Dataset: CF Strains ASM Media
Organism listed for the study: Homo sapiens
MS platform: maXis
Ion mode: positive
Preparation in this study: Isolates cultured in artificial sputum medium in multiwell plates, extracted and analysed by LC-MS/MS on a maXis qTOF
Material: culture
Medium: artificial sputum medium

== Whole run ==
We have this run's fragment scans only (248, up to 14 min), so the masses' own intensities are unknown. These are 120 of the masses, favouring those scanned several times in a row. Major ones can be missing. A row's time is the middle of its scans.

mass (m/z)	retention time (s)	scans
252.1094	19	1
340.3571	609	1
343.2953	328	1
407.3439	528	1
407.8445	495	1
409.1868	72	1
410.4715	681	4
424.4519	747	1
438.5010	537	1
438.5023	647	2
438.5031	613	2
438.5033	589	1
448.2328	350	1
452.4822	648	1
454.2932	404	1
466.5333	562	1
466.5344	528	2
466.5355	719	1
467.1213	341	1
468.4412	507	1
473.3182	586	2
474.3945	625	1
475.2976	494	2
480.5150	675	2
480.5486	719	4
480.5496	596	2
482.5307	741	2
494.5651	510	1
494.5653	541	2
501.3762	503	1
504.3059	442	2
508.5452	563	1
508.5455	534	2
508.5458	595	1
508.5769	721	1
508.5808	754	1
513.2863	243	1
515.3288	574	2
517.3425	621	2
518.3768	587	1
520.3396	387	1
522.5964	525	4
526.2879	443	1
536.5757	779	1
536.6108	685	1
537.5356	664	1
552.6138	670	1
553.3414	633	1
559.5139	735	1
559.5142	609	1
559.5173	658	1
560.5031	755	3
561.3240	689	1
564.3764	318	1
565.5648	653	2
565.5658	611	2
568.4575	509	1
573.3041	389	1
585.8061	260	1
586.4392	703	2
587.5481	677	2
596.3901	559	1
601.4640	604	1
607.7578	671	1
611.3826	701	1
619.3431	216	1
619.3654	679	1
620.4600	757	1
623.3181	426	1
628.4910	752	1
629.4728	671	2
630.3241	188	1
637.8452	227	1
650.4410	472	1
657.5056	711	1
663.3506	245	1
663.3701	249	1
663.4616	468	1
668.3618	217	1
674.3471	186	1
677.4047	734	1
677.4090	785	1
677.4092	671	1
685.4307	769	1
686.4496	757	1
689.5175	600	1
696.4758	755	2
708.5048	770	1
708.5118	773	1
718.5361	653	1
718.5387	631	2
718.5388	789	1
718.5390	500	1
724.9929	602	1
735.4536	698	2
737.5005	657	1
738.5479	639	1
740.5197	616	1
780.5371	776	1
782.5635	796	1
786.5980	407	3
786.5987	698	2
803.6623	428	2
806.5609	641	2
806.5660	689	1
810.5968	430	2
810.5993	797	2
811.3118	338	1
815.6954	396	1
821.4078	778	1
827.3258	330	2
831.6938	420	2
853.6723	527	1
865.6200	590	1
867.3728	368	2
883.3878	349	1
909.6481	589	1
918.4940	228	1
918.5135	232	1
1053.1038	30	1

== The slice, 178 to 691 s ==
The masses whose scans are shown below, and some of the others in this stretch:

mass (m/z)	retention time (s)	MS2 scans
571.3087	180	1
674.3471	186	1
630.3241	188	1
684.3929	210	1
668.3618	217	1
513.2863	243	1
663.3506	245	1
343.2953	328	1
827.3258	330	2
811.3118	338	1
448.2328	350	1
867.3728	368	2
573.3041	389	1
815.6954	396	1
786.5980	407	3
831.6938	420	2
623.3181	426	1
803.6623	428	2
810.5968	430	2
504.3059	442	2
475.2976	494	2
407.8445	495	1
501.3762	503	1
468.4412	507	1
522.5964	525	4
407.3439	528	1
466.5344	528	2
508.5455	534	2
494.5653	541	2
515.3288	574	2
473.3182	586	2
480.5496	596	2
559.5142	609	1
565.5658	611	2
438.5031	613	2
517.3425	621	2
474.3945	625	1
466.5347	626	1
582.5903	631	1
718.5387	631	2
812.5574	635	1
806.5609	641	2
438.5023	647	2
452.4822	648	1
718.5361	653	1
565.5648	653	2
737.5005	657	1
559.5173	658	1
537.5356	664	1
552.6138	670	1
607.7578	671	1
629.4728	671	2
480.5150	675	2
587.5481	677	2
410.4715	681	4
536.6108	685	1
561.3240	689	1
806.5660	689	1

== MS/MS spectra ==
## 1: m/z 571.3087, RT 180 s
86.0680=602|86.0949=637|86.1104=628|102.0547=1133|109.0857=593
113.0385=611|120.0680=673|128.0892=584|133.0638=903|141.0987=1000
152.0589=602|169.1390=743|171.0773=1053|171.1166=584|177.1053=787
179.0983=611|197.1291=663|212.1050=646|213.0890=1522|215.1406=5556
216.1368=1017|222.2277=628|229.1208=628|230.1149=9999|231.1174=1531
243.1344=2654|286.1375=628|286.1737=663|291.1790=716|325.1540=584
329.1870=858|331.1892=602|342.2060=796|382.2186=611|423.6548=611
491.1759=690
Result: Small ions: 113.0385 C9H5+, 102.0547 C4H8NO2+.

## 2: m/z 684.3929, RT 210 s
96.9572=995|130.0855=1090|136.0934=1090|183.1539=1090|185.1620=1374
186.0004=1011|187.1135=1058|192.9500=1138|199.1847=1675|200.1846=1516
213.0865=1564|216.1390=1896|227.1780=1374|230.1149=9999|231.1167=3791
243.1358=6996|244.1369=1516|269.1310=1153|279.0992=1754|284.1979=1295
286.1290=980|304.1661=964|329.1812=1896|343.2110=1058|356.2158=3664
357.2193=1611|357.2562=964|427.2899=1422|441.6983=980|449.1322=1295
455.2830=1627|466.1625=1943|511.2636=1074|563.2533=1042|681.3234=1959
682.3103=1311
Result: Likely formula C31H53N7O10 ([M+H]+, ion C31H54N7O10+). A better scan would help confirm this.
Peak assignments: 130.0855: C6H12NO2+ | 213.0865: C9H13N2O4+ | 216.1390: C14H18NO+ | 227.1780: C17H23+ | 269.1310: C21H17+ | 284.1979: C14H26N3O3+ | 304.1661: C16H22N3O3+ | 511.2636: C25H39N2O9+

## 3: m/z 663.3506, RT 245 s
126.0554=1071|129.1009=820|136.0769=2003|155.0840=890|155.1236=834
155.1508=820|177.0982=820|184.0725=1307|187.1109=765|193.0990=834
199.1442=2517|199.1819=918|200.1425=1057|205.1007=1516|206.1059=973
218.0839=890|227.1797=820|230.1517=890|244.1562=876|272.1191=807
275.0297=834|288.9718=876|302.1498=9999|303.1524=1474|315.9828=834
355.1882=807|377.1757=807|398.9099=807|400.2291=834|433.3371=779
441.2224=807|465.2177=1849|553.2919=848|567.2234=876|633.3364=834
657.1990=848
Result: Small ions: 136.0769 C8H10NO+.

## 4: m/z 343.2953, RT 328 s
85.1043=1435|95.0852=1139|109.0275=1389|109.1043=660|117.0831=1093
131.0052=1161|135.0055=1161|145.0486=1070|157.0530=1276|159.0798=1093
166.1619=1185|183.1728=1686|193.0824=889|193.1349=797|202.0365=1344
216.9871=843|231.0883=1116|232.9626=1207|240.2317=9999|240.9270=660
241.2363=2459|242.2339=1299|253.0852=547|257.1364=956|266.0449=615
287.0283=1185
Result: The ion is C19H39N2O3+.

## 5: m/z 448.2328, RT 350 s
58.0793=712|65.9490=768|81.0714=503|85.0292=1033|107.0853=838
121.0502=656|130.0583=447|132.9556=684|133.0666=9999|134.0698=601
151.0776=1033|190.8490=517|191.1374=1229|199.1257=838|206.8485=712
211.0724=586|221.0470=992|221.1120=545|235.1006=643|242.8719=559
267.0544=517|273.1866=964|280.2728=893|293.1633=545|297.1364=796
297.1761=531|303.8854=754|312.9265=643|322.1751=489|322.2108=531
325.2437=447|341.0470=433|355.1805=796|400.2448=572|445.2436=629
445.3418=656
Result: Best ion formula, uncertain: C24H34NO7+. Another ion of the same compound would help confirm this. Some main peaks are unassigned, so the spectrum may be mixed.

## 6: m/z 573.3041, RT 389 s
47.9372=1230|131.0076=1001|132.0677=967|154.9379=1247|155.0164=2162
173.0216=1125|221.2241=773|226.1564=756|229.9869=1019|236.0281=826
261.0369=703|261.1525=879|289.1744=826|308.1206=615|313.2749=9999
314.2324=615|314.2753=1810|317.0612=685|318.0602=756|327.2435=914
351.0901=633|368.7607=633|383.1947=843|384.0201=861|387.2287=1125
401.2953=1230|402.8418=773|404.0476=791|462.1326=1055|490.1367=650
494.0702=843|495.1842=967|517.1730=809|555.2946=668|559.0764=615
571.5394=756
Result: Probably LPI 16:0, C25H49O12P, as [M+H]+.
Peak assignments: 154.9379: CO7P+ | 173.0216: C3H10O6P+ | 261.0369: C6H14O9P+ | 313.2749: C19H37O3+ | 317.0612: C9H18O10P+ | 555.2946: C25H48O11P+ loss of H2O

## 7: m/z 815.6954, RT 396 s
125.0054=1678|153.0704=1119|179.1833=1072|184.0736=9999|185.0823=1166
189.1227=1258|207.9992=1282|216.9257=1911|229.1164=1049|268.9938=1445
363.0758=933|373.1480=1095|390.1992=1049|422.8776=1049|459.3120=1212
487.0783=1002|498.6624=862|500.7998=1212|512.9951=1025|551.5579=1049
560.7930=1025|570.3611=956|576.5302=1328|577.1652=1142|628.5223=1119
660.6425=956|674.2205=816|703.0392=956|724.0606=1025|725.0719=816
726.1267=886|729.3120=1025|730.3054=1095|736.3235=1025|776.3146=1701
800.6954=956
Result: Best ion formula, uncertain: C47H96N2O6P+. A better scan would help confirm this.

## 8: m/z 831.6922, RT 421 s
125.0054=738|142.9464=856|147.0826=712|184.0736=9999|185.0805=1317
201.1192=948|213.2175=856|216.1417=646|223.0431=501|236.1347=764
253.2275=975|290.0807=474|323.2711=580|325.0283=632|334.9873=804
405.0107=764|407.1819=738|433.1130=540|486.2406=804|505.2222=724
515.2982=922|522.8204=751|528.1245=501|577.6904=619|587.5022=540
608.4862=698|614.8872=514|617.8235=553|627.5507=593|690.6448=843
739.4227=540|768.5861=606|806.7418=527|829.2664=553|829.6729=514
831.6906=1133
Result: A weak lead: SM 42:1;O3, C47H95N2O7P, [M+H]+.
Peak assignments: 184.0736: C5H15NO4P+ | 185.0805: C9H13O4+ | 253.2275: C15H29N2O+ | 831.6906: C47H96N2O7P+ precursor

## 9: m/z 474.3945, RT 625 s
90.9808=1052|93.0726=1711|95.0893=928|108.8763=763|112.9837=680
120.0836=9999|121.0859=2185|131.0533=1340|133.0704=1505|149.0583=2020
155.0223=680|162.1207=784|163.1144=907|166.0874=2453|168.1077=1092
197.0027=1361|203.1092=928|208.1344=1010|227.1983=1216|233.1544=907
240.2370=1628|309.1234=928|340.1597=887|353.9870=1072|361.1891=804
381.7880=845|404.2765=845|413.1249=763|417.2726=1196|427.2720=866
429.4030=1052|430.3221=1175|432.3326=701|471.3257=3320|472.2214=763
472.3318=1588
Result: The ion is C30H52NO3+. Some main peaks are unassigned, so the spectrum may be mixed.

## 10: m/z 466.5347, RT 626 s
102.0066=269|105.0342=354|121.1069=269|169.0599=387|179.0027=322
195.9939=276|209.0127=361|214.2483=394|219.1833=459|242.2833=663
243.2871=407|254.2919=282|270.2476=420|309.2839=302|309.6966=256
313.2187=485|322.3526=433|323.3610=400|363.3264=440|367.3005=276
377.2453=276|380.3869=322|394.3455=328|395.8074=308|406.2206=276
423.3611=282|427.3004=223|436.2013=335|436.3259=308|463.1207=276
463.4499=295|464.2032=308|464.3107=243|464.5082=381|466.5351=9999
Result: Best ion formula, uncertain: C32H68N+.

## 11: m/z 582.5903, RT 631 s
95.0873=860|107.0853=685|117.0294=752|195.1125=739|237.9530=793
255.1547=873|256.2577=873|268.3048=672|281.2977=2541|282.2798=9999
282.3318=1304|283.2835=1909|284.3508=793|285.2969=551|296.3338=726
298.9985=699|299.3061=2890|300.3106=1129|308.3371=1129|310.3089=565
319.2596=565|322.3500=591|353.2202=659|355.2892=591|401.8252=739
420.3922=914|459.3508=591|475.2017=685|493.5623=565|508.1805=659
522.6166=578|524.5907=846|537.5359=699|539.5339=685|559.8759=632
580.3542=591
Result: Best ion formula, uncertain: C36H76N3O2+. Another ion of the same compound would help confirm this.
Peak assignments: 107.0853: C8H11+ | 282.2798: C18H36NO+ | 296.3338: C20H42N+ | 299.3061: C18H39N2O+ | 310.3089: C20H40NO+ | 524.5907: C34H74N3+ loss of C2H2O2 | 537.5359: C34H69N2O2+ loss of C2H7N

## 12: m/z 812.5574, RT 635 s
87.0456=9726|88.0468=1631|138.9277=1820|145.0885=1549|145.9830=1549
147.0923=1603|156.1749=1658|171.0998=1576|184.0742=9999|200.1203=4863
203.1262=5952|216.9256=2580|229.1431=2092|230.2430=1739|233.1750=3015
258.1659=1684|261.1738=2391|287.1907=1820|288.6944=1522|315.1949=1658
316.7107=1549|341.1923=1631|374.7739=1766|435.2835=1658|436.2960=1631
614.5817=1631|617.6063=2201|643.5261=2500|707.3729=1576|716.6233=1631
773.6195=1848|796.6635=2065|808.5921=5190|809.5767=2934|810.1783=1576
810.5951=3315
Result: Small ions: 156.1749 C10H22N+.

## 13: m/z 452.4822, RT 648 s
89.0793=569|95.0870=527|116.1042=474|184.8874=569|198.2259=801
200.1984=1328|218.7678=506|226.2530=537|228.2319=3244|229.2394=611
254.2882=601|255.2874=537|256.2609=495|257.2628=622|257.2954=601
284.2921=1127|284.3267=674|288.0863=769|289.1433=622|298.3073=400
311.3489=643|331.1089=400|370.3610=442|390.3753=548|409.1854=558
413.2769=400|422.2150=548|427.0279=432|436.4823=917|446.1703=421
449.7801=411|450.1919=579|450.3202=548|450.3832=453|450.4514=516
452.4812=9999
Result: Best ion formula, uncertain: C30H62NO+.

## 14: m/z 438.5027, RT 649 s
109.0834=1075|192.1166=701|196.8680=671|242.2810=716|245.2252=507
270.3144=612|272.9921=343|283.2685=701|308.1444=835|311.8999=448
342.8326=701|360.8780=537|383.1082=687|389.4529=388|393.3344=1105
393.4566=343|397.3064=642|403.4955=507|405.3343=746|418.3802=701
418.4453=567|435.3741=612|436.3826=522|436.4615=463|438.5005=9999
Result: Best ion formula, uncertain: C30H64N+. A better scan would help confirm this.

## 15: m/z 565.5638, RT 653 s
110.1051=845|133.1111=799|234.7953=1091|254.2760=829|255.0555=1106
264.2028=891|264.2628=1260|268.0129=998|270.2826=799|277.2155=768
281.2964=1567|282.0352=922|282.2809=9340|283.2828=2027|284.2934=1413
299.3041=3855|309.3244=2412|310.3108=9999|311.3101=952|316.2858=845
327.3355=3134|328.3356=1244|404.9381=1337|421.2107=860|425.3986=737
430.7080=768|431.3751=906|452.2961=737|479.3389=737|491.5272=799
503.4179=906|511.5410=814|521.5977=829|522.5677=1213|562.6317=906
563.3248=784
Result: Tentatively N-[2-(hexadecanoylamino)ethyl]octadecanamide, CCCCCCCCCCCCCCCCCC(=O)NCCNC(=O)CCCCCCCCCCCCCCC or a related isomer (C36H72N2O2, [M+H]+). A better scan would help confirm this.
Peak assignments: 277.2155: C18H29O2+ | 281.2964: C18H37N2+ | 282.2809: C18H36NO+ | 284.2934: C18H38NO+ | 299.3041: C18H39N2O+ | 309.3244: C20H41N2+ | 310.3108: C20H40NO+ | 327.3355: C20H43N2O+ | 491.5272: C33H67N2+ loss of C3H6O2 | 511.5410: C34H71O2+ loss of C2H2N2

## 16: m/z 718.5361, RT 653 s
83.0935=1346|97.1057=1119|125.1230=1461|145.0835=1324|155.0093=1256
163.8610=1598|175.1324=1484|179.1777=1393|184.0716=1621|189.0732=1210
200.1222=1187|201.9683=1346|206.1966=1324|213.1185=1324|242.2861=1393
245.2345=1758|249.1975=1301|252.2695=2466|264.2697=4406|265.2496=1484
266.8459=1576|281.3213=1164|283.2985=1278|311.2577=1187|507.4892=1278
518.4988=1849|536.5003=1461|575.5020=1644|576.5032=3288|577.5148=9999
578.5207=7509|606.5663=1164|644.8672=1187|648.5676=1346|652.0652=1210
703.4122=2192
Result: Best ion formula, uncertain: C39H77NO8P+.
Peak assignments: 155.0093: C3H8O5P+ | 175.1324: C9H19O3+ | 242.2861: C16H36N+ | 252.2695: C17H34N+ | 264.2697: C18H34N+ | 281.3213: C20H41+ | 283.2985: C19H39O+ | 311.2577: C19H35O3+ | 507.4892: C37H63+ | 575.5020: C37H67O4+

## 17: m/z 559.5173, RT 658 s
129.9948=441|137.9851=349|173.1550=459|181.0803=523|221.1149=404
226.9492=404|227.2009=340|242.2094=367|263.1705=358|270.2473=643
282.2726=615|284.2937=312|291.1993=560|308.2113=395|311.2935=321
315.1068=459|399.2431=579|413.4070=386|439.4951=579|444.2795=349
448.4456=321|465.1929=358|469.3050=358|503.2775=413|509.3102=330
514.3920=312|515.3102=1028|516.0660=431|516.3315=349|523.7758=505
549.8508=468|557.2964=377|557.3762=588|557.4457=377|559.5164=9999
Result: Best ion formula, uncertain: C34H68N2NaO2+. Another ion of the same compound would help confirm this.

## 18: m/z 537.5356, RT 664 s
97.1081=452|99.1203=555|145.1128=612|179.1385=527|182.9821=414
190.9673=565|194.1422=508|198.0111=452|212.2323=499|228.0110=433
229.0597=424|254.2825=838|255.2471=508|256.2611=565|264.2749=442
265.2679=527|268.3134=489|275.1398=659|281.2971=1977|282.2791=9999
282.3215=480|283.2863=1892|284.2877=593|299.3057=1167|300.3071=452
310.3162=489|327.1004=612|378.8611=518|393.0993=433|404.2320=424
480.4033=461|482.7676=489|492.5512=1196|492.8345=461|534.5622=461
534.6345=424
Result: Likely formula C34H68N2O2 ([M+H]+, ion C34H69N2O2+).
Peak assignments: 254.2825: C17H36N+ | 281.2971: C18H37N2+ | 282.2791: C18H36NO+ | 299.3057: C18H39N2O+
Ranked candidates for C34H68N2O2 [M+H]+: N-[2-(hexadecanoylamino)ethyl]hexadecanamide, CCCCCCCCCCCCCCCC(=O)NCCNC(=O)CCCCCCCCCCCCCCC, p=0.20 | 2-hexyl-N-[2-(2-hexyldecanoylamino)ethyl]decanamide, CCCCCCCCC(CCCCCC)C(=O)NCCNC(=O)C(CCCCCC)CCCCCCCC, p=0.03 | something else, p=0.77

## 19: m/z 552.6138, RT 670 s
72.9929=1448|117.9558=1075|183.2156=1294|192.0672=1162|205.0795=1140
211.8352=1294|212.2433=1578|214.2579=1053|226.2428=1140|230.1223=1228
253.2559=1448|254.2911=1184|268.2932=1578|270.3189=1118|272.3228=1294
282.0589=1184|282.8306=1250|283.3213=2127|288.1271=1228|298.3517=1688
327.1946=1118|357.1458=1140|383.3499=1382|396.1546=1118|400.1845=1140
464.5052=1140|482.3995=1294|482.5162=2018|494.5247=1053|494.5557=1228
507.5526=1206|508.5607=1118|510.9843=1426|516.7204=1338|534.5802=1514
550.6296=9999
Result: Precursor loses C2H7N to 507.5526. Small ions: 72.9929 C2HO3+.

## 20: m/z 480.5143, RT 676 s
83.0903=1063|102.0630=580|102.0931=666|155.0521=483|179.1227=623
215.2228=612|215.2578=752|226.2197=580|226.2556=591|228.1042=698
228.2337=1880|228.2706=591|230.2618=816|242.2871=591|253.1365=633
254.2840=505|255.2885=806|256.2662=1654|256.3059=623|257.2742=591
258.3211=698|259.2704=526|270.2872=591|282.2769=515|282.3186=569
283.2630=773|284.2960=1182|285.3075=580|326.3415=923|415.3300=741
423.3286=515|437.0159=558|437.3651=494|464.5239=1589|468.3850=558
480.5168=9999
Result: Best ion formula, uncertain: C32H66NO+.

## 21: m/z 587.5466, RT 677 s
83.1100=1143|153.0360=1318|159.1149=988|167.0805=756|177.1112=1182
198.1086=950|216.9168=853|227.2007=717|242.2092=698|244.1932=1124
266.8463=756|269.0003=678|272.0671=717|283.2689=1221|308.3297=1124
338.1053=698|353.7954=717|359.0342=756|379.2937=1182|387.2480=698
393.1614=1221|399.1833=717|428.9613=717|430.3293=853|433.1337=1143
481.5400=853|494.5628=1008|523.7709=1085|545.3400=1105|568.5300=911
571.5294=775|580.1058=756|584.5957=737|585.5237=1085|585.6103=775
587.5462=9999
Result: Best ion formula, uncertain: C36H72N2NaO2+. Another ion of the same compound would help confirm this.

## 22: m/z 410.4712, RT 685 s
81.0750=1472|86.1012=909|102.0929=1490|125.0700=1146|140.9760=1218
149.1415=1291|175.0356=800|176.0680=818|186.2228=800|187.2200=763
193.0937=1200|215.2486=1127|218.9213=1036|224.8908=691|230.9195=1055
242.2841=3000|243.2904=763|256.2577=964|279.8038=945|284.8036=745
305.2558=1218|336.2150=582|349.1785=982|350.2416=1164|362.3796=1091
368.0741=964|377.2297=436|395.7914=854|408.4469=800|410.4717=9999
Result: Best ion formula, uncertain: C28H60N+. Some main peaks are unassigned, so the spectrum may be mixed.

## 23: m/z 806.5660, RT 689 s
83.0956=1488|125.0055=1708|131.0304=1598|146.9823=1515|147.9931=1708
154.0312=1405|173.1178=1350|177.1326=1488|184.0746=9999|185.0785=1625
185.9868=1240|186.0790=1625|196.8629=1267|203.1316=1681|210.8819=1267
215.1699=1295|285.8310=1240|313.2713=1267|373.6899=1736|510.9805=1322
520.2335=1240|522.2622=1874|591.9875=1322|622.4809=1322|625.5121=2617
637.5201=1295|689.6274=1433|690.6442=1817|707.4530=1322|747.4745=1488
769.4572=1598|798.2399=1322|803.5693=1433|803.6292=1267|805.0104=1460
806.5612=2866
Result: A weak lead: PC 38:6, C46H80NO8P, [M+H]+.

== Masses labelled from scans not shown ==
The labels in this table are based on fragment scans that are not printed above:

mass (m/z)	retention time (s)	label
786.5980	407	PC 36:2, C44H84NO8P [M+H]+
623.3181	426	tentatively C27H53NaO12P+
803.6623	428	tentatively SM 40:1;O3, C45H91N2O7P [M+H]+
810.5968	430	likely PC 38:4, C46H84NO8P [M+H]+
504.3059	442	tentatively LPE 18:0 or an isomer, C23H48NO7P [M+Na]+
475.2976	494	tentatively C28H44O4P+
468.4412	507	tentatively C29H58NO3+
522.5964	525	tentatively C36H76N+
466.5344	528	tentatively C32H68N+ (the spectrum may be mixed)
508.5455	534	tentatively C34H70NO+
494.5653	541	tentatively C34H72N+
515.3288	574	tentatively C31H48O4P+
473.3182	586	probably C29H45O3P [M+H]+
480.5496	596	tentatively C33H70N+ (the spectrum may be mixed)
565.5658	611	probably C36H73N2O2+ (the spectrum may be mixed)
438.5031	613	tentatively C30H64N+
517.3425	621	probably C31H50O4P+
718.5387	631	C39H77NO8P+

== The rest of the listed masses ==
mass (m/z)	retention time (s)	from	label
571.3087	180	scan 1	unknown
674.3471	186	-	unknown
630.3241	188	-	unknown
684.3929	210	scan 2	probably C31H53N7O10 [M+H]+
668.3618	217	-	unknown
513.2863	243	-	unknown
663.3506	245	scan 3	unknown
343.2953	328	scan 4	probably C19H39N2O3+
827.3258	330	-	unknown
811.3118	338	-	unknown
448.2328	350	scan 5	tentatively C24H34NO7+ (the spectrum may be mixed)
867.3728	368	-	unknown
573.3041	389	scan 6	likely LPI 16:0, C25H49O12P [M+H]+
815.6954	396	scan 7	tentatively C47H96N2O6P+
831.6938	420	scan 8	tentatively SM 42:1;O3, C47H95N2O7P [M+H]+
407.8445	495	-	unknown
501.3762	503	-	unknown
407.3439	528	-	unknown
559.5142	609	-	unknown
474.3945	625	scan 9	probably C30H52NO3+ (the spectrum may be mixed)
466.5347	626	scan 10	tentatively C32H68N+
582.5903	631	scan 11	tentatively C36H76N3O2+
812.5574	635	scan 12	unknown
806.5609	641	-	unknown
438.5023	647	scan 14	tentatively C30H64N+
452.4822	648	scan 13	tentatively C30H62NO+
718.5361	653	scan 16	tentatively C39H77NO8P+
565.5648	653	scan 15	tentatively N-[2-(hexadecanoylamino)ethyl]octadecanamide or an isomer, C36H72N2O2 [M+H]+, usually a lab contaminant
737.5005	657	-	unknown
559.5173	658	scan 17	tentatively C34H68N2NaO2+
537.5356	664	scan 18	probably C34H68N2O2 [M+H]+
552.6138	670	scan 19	unknown
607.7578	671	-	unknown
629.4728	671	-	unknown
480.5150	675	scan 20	tentatively C32H66NO+
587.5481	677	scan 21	tentatively C36H72N2NaO2+
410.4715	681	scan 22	tentatively C28H60N+ (the spectrum may be mixed)
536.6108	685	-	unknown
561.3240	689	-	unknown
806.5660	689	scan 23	tentatively PC 38:6, C46H80NO8P [M+H]+